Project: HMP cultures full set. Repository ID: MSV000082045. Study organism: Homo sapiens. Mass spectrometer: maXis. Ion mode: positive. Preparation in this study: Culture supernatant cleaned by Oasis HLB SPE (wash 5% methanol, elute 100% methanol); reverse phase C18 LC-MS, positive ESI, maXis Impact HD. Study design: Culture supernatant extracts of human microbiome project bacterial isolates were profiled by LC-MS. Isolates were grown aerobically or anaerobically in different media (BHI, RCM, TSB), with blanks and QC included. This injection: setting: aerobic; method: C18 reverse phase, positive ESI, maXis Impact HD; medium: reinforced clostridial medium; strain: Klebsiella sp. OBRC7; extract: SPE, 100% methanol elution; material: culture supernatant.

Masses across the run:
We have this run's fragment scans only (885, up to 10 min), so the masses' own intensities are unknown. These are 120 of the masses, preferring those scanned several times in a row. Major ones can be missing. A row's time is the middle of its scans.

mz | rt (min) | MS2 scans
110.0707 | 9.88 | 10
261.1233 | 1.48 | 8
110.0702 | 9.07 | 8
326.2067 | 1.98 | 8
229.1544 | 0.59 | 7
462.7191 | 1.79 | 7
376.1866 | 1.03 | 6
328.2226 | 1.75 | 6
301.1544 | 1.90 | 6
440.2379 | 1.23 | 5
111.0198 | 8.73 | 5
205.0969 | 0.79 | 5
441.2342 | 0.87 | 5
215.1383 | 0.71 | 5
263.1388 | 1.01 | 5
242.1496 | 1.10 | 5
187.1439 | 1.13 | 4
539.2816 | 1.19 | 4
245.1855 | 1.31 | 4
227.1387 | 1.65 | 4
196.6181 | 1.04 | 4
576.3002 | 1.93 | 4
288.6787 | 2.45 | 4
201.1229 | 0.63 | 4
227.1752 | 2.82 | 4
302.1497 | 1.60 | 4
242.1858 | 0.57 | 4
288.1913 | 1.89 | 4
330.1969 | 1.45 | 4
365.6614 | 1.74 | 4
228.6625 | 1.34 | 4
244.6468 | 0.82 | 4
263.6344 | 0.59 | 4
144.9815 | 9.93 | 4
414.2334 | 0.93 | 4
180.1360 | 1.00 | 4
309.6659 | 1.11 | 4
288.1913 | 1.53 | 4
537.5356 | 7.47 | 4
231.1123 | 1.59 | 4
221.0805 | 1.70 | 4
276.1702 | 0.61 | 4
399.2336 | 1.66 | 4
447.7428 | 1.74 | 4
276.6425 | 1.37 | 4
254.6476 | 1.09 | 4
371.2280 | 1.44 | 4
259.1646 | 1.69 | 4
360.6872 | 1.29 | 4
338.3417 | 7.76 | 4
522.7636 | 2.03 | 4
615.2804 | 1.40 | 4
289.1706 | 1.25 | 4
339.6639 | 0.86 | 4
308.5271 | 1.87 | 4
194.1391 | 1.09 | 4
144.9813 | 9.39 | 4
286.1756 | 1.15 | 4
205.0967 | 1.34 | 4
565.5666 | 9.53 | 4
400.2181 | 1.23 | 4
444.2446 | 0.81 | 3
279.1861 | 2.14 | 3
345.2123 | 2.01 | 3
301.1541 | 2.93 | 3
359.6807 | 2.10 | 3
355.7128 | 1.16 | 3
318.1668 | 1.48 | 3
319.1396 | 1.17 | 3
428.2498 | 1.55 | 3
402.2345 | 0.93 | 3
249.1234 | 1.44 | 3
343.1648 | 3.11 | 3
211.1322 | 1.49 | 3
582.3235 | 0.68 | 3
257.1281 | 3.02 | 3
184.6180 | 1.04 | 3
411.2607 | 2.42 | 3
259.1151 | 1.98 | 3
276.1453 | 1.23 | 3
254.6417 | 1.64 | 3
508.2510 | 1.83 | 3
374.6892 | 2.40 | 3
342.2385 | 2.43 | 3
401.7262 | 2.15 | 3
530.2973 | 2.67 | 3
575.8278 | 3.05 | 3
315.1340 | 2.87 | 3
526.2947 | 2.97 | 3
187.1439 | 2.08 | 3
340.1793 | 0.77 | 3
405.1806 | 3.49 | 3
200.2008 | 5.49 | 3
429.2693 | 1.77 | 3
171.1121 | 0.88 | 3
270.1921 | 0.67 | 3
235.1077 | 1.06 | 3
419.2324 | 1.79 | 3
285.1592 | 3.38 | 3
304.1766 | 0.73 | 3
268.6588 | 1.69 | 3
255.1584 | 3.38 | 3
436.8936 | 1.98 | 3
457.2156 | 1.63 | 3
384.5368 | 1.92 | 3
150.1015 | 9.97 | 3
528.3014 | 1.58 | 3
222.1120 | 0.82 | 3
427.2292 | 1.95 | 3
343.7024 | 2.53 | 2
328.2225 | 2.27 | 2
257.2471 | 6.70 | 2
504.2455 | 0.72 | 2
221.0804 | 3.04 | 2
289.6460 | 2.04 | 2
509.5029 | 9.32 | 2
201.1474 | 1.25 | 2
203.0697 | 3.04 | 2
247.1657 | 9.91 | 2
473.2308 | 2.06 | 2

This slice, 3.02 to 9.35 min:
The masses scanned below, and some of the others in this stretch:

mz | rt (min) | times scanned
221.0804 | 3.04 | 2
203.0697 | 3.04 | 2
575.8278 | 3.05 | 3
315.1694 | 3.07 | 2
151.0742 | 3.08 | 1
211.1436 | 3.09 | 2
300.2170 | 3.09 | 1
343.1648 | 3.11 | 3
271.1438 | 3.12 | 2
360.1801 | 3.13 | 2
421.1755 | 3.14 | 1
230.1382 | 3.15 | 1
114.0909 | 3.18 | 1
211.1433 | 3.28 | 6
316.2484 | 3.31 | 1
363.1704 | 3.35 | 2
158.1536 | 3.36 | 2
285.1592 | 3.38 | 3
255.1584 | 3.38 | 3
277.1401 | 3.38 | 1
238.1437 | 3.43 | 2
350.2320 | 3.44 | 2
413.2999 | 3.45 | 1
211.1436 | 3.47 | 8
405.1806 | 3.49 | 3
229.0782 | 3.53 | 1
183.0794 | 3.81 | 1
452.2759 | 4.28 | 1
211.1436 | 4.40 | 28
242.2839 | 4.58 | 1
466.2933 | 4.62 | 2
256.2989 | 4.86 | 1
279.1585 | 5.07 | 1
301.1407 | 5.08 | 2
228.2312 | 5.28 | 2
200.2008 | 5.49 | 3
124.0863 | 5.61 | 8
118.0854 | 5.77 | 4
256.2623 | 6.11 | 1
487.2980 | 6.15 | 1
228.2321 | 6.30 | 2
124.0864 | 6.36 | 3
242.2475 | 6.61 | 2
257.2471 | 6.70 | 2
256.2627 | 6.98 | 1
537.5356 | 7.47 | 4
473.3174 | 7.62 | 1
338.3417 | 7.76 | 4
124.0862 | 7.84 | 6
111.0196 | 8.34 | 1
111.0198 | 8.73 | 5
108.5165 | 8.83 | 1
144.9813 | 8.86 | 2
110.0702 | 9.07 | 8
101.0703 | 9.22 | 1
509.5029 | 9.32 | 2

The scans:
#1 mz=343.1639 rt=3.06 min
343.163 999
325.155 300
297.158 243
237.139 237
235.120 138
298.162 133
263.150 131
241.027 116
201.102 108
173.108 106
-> Neutral losses: CH2O2 to 297.158. Best ion formula, uncertain: C19H23N2O4+.
Chance of each structure for C19H22N2O4 [M+H]+:
0.14 COc1cc2c(cc1OC)C1CC(=NO)C3=C(CCCC3=O)N1CC2
0.86 other

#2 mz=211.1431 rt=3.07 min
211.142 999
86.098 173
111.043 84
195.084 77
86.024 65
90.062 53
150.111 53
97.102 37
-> Low-mass fragments fit 97.102 C7H13+, 86.024 C3H4NO2+.

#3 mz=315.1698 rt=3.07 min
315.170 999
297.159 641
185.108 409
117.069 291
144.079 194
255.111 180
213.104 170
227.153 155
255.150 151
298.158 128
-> Likely formula C18H22N2O3 ([M+H]+, ion C18H23N2O3+).

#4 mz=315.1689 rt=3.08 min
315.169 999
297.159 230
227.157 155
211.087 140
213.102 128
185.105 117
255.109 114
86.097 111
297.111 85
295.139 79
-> Neutral losses: H2O to 297.159. Composition C18H23N2O3+; not identified further. A better scan would help confirm this.

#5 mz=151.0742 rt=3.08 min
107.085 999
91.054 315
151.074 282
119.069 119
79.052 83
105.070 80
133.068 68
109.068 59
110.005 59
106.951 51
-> Likely formula C9H10O2 ([M+H]+, ion C9H11O2+). Likely class: Benzene and substituted derivatives.
Chance of each structure for C9H10O2 [M+H]+:
0.23 3,4-Dimethylbenzoic acid, Cc1ccc(C(=O)O)cc1C
0.09 Hydrocinnamic acid, O=C(O)CCc1ccccc1
0.08 3,5-dimethylbenzoic acid, Cc1cc(C)cc(C(=O)O)c1
0.07 2,3-dimethylbenzoic acid, Cc1cccc(C(=O)O)c1C
0.05 2,4-dimethylbenzoic acid, Cc1ccc(C(=O)O)c(C)c1
0.48 other

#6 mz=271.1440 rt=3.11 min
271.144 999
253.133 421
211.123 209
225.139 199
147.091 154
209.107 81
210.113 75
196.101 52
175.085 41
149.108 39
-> Likely formula C16H18N2O2 ([M+H]+, ion C16H19N2O2+).

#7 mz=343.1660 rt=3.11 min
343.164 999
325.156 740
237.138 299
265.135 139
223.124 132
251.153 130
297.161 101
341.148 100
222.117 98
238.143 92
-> Neutral losses: H2O to 325.156, CH2O2 to 297.161. Likely formula C19H22N2O4 ([M+H]+, ion C19H23N2O4+).

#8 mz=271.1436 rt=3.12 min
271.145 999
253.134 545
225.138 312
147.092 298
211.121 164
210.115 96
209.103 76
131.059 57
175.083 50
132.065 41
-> Likely formula C16H18N2O2 ([M+H]+, ion C16H19N2O2+).

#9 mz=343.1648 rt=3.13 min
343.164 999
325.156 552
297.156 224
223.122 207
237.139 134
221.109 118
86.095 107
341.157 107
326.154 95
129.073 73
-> Likely formula C19H22N2O4 ([M+H]+, ion C19H23N2O4+).
Chance of each structure for C19H22N2O4 [M+H]+:
0.10 COc1cc2c(cc1OC)C1CC(=NO)C3=C(CCCC3=O)N1CC2
0.04 3-[3,5-bis(2-cyanopropan-2-yl)phenyl]pentanedioic acid, CC(C)(C#N)c1cc(C(CC(=O)O)CC(=O)O)cc(C(C)(C)C#N)c1
0.86 other

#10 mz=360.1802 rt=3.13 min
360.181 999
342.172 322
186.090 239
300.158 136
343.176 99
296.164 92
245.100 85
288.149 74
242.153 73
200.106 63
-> Neutral losses: C2H4O2 to 300.158, CH2O2 + H2O to 296.164. Best ion formula, uncertain: C20H26NO5+.

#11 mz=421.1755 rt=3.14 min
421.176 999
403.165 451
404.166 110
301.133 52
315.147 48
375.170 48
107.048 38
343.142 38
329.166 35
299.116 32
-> Neutral losses: H2O to 403.165, CH2O2 to 375.170. Likely formula C24H24N2O5 ([M+H]+, ion C24H25N2O5+).

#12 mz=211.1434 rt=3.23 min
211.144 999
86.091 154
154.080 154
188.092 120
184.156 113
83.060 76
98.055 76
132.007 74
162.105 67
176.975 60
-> Best ion formula, uncertain: C11H19N2O2+.

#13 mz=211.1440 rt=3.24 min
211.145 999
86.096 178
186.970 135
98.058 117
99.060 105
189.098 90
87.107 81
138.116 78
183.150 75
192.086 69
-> Neutral losses: CO to 183.150. Likely formula C11H18N2O2 ([M+H]+, ion C11H19N2O2+).

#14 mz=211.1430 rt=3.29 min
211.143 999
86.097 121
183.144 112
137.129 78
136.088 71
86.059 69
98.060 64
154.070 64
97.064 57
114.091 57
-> Tentatively Cyclo(proline-leucine), CC(C)CC1NC(=O)C2CCCN2C1=O or a related isomer (C11H18N2O2, [M+H]+).
Chance of each structure for C11H18N2O2 [M+H]+:
0.43 Cyclo(proline-leucine), CC(C)CC1NC(=O)C2CCCN2C1=O
0.07 CCCCC1NC(=O)C2CCCN2C1=O
0.50 other

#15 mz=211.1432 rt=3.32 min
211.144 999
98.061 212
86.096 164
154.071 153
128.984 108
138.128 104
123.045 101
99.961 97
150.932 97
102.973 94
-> Best ion formula, uncertain: C11H19N2O2+.

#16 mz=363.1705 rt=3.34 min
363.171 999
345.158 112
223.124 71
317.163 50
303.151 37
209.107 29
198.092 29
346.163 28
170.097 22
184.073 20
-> Neutral losses: H2O to 345.158, CH2O2 to 317.163, C2H4O2 to 303.151. Likely formula C22H22N2O3 ([M+H]+, ion C22H23N2O3+).

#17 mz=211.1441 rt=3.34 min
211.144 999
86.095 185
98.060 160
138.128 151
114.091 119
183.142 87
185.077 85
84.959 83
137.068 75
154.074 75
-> Tentatively Cyclo(proline-leucine), CC(C)CC1NC(=O)C2CCCN2C1=O or a related isomer (C11H18N2O2, [M+H]+). Likely class: Carboxylic acids and derivatives.
Chance of each structure for C11H18N2O2 [M+H]+:
0.43 Cyclo(proline-leucine), CC(C)CC1NC(=O)C2CCCN2C1=O
0.57 other

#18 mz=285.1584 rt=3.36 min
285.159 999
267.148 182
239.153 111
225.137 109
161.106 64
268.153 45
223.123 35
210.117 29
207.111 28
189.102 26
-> Likely formula C17H20N2O2 ([M+H]+, ion C17H21N2O2+).

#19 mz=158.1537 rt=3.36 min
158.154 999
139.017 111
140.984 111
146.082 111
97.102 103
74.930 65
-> Composition C9H20NO+; not identified further.

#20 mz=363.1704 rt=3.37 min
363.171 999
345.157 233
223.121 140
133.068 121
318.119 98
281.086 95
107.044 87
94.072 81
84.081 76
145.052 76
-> Neutral losses: H2O to 345.157. Likely formula C22H22N2O3 ([M+H]+, ion C22H23N2O3+).

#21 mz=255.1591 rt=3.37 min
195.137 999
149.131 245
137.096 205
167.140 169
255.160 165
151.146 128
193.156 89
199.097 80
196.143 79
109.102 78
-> Neutral losses: C2H4O2 to 195.137. Likely formula C14H22O4 ([M+H]+, ion C14H23O4+).

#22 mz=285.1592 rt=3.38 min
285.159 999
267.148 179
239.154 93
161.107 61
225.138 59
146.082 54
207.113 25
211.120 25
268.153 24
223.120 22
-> Likely formula C17H20N2O2 ([M+H]+, ion C17H21N2O2+).

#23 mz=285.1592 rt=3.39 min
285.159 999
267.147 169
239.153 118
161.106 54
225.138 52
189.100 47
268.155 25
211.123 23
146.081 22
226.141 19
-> Likely formula C17H20N2O2 ([M+H]+, ion C17H21N2O2+).

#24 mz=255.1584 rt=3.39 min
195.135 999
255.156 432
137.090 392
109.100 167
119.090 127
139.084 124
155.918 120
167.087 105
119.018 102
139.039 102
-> Neutral losses: C6H10O4 to 109.100. Composition C12H24NaO4+; not identified further. A better scan would help confirm this.

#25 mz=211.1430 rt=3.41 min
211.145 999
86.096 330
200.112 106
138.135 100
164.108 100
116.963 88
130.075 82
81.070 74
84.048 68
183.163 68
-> Composition C11H19N2O2+; not identified further. A better scan would help confirm this.

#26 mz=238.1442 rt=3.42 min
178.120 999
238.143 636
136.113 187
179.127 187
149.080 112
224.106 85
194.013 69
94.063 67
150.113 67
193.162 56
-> Composition C13H20NO3+; not identified further. A better scan would help confirm this. Much of the strong signal is not assigned to this ion.

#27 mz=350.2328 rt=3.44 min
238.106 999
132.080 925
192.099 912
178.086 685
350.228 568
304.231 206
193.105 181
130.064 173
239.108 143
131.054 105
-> No confident match or formula.

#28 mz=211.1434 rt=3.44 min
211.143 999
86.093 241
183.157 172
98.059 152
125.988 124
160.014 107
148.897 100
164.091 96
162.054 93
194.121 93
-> Likely formula C11H18N2O2 ([M+H]+, ion C11H19N2O2+).

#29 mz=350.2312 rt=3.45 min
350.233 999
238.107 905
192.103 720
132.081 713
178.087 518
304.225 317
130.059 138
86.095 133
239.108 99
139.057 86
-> Neutral losses: CH2O2 to 304.225. Likely formula C20H31NO4 ([M+H]+, ion C20H32NO4+).
Chance of each structure for C20H31NO4 [M+H]+:
0.20 CC(C)(C)OC(=O)CCNC(Cc1ccccc1)C(=O)OC(C)(C)C
0.03 COCC(=O)NC(Cc1ccccc1)C(=O)OCCC(C)CC(C)C
0.77 other

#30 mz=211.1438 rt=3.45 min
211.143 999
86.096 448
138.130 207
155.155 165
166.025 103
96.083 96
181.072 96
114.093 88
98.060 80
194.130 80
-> Tentatively Cyclo(proline-leucine), CC(C)CC1NC(=O)C2CCCN2C1=O or a related isomer (C11H18N2O2, [M+H]+).

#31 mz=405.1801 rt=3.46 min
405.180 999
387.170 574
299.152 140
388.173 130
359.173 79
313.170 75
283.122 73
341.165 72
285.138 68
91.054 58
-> Likely formula C24H24N2O4 ([M+H]+, ion C24H25N2O4+).

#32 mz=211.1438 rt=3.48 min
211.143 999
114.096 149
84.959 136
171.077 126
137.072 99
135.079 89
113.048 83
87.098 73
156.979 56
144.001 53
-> Best ion formula, uncertain: C11H19N2O2+.

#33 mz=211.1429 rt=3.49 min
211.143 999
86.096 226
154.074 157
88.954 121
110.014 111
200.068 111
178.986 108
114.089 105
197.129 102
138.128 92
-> Composition C11H19N2O2+; not identified further. A better scan would help confirm this.

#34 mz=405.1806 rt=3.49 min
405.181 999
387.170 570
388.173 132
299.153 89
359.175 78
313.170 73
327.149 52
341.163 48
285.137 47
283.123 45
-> Likely formula C24H24N2O4 ([M+H]+, ion C24H25N2O4+).

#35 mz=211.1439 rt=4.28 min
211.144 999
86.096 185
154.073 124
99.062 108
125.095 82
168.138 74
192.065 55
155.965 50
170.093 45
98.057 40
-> Likely formula C11H18N2O2 ([M+H]+, ion C11H19N2O2+). Likely class: Carboxylic acids and derivatives.
Chance of each structure for C11H18N2O2 [M+H]+:
0.34 Cyclo(proline-leucine), CC(C)CC1NC(=O)C2CCCN2C1=O
0.66 other

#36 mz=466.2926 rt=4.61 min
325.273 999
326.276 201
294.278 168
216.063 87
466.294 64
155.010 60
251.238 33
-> [M+H]+ of LPE 17:1, C22H44NO7P (rule-based lipid annotation).

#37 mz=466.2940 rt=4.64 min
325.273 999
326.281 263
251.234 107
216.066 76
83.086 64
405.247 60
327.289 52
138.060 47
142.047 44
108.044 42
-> Lipid: LPE 17:1 (C22H44NO7P, [M+H]+).

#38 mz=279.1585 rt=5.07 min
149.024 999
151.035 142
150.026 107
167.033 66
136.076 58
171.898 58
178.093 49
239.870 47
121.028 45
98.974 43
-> Likely formula C16H22O4 ([M+H]+, ion C16H23O4+). Likely class: Benzene and substituted derivatives.
Chance of each structure for C16H22O4 [M+H]+:
0.12 di-sec-butyl phthalate, CCC(C)OC(=O)c1ccccc1C(=O)OC(C)CC
0.10 Diisobutyl phthalate, CC(C)COC(=O)c1ccccc1C(=O)OCC(C)C
0.04 2-(4-methylheptan-2-yloxycarbonyl)benzoic acid, CCCC(C)CC(C)OC(=O)c1ccccc1C(=O)O
0.03 CCCC(OC(=O)c1ccccc1C(=O)O)C(C)CC
0.71 other

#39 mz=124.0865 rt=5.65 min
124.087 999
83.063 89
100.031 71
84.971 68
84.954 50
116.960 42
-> Best ion formula, uncertain: C6H10N3+.

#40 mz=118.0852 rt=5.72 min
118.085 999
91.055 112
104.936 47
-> Composition C5H12NO2+; not identified further. A better scan would help confirm this.

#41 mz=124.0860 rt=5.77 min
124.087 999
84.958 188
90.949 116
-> Best ion formula, uncertain: C6H10N3+. A better scan would help confirm this.

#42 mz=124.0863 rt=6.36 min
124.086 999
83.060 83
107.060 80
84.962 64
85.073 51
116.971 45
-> Composition C6H10N3+; not identified further.

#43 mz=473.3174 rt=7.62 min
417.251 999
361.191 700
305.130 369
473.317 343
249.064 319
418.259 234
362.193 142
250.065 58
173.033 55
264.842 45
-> Likely formula C29H45O3P ([M+H]+, ion C29H46O3P+). Likely class: Benzene and substituted derivatives.
Chance of each structure for C29H45O3P [M+H]+:
0.25 CC(C)(C)c1ccc(OP(C)(=O)Oc2ccc(C(C)(C)C)cc2C(C)(C)C)c(C(C)(C)C)c1
0.14 bis(2,4-ditert-butylphenyl) methyl phosphite, COP(Oc1ccc(C(C)(C)C)cc1C(C)(C)C)Oc1ccc(C(C)(C)C)cc1C(C)(C)C
0.11 Cc1cc(C(C)(C)C)c(OP(O)Oc2ccc(C(C)(C)C)cc2C(C)(C)C)c(C(C)(C)C)c1
0.50 other

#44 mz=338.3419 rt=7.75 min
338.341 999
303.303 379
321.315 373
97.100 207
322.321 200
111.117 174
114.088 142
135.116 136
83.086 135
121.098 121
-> Likely formula C22H43NO ([M+H]+, ion C22H44NO+). Likely class: Fatty Acyls.

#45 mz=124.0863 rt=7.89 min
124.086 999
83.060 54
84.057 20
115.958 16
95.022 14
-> Composition C6H10N3+; not identified further.

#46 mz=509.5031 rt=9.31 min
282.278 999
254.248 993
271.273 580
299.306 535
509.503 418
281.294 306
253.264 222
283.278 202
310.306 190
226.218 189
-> Likely formula C32H64N2O2 ([M+H]+, ion C32H65N2O2+). Likely class: Fatty Acyls.
Chance of each structure for C32H64N2O2 [M+H]+:
0.50 N-[2-(tetradecanoylamino)ethyl]hexadecanamide, CCCCCCCCCCCCCCCC(=O)NCCNC(=O)CCCCCCCCCCCCC
0.50 other

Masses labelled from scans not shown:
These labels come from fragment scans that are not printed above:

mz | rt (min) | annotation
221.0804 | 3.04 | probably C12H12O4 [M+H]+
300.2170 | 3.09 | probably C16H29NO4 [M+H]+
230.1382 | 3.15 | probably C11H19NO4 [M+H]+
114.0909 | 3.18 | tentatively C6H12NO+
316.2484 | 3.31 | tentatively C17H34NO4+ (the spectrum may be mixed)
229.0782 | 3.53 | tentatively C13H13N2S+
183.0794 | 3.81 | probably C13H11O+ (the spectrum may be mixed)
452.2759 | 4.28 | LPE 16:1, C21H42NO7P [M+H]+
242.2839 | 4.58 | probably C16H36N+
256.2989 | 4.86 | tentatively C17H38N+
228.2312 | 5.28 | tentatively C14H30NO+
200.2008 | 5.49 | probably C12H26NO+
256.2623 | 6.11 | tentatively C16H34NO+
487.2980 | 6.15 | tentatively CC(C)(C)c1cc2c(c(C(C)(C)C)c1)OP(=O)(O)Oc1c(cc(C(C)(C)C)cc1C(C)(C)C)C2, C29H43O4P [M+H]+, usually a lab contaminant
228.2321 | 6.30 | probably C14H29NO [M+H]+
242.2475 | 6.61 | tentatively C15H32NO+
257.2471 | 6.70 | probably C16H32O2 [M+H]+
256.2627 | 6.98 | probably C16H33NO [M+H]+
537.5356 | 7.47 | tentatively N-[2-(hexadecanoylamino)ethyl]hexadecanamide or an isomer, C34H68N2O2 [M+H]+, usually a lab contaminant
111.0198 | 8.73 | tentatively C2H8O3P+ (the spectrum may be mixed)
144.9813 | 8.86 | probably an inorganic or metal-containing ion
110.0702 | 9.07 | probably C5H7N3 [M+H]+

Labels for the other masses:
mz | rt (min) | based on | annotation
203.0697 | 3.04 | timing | probably [M+H-H2O]+ of the molecule that gives 221.0804 (C12H12O4)
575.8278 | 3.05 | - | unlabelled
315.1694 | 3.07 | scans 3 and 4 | probably C18H22N2O3 [M+H]+
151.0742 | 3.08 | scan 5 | probably C9H10O2 [M+H]+
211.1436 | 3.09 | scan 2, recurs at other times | unlabelled (perhaps background, or a peak's tail)
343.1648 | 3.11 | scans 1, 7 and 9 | probably C19H22N2O4 [M+H]+
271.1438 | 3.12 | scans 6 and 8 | probably C16H18N2O2 [M+H]+
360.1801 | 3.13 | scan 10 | tentatively C20H26NO5+
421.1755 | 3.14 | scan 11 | probably C24H24N2O5 [M+H]+
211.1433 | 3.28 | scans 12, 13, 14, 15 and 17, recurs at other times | tentatively Cyclo(proline-leucine) or an isomer, C11H18N2O2 [M+H]+ (perhaps background, or a peak's tail)
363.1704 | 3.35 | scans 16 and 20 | probably C22H22N2O3 [M+H]+
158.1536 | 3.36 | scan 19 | probably C9H20NO+
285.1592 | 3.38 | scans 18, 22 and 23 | probably C17H20N2O2 [M+H]+
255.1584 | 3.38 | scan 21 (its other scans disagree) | probably C14H22O4 [M+H]+
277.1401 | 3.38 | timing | probably [M+Na]+ of the molecule that gives 255.1584 (C14H22O4)
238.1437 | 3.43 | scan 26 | probably C13H20NO3+ (the spectrum may be mixed)
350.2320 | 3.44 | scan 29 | probably C20H31NO4 [M+H]+
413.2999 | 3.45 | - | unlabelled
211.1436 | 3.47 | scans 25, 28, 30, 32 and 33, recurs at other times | tentatively Cyclo(proline-leucine) or an isomer, C11H18N2O2 [M+H]+ (perhaps background, or a peak's tail)
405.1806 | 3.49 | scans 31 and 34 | probably C24H24N2O4 [M+H]+
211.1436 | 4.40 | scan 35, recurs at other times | probably C11H18N2O2 [M+H]+ (perhaps background, or a peak's tail)
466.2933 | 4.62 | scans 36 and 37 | LPE 17:1, C22H44NO7P [M+H]+
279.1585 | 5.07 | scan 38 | probably C16H22O4 [M+H]+
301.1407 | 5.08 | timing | probably [M+Na]+ of the molecule that gives 279.1585 (C16H22O4)
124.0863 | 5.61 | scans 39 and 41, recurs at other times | tentatively C6H10N3+ (perhaps background, or a peak's tail)
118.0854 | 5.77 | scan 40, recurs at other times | probably C5H12NO2+ (perhaps background, or a peak's tail)
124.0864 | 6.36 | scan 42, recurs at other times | C6H10N3+ (perhaps background, or a peak's tail)
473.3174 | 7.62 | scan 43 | probably C29H45O3P [M+H]+
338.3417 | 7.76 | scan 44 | probably C22H43NO [M+H]+
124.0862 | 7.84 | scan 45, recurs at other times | C6H10N3+ (perhaps background, or a peak's tail)
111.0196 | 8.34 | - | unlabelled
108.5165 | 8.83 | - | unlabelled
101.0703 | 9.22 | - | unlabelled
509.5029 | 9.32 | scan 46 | probably C32H64N2O2 [M+H]+

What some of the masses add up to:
- At 3.04 min, 2 masses probably come from one molecule, C12H12O4: 221.0804 [M+H]+ and 203.0697 [M+H-H2O]+.
- At 3.38 min, 2 masses probably come from one molecule, C14H22O4: 255.1584 [M+H]+ and 277.1401 [M+Na]+.
- At 5.07 min, 2 masses probably come from one molecule, C16H22O4: 279.1585 [M+H]+ and 301.1407 [M+Na]+.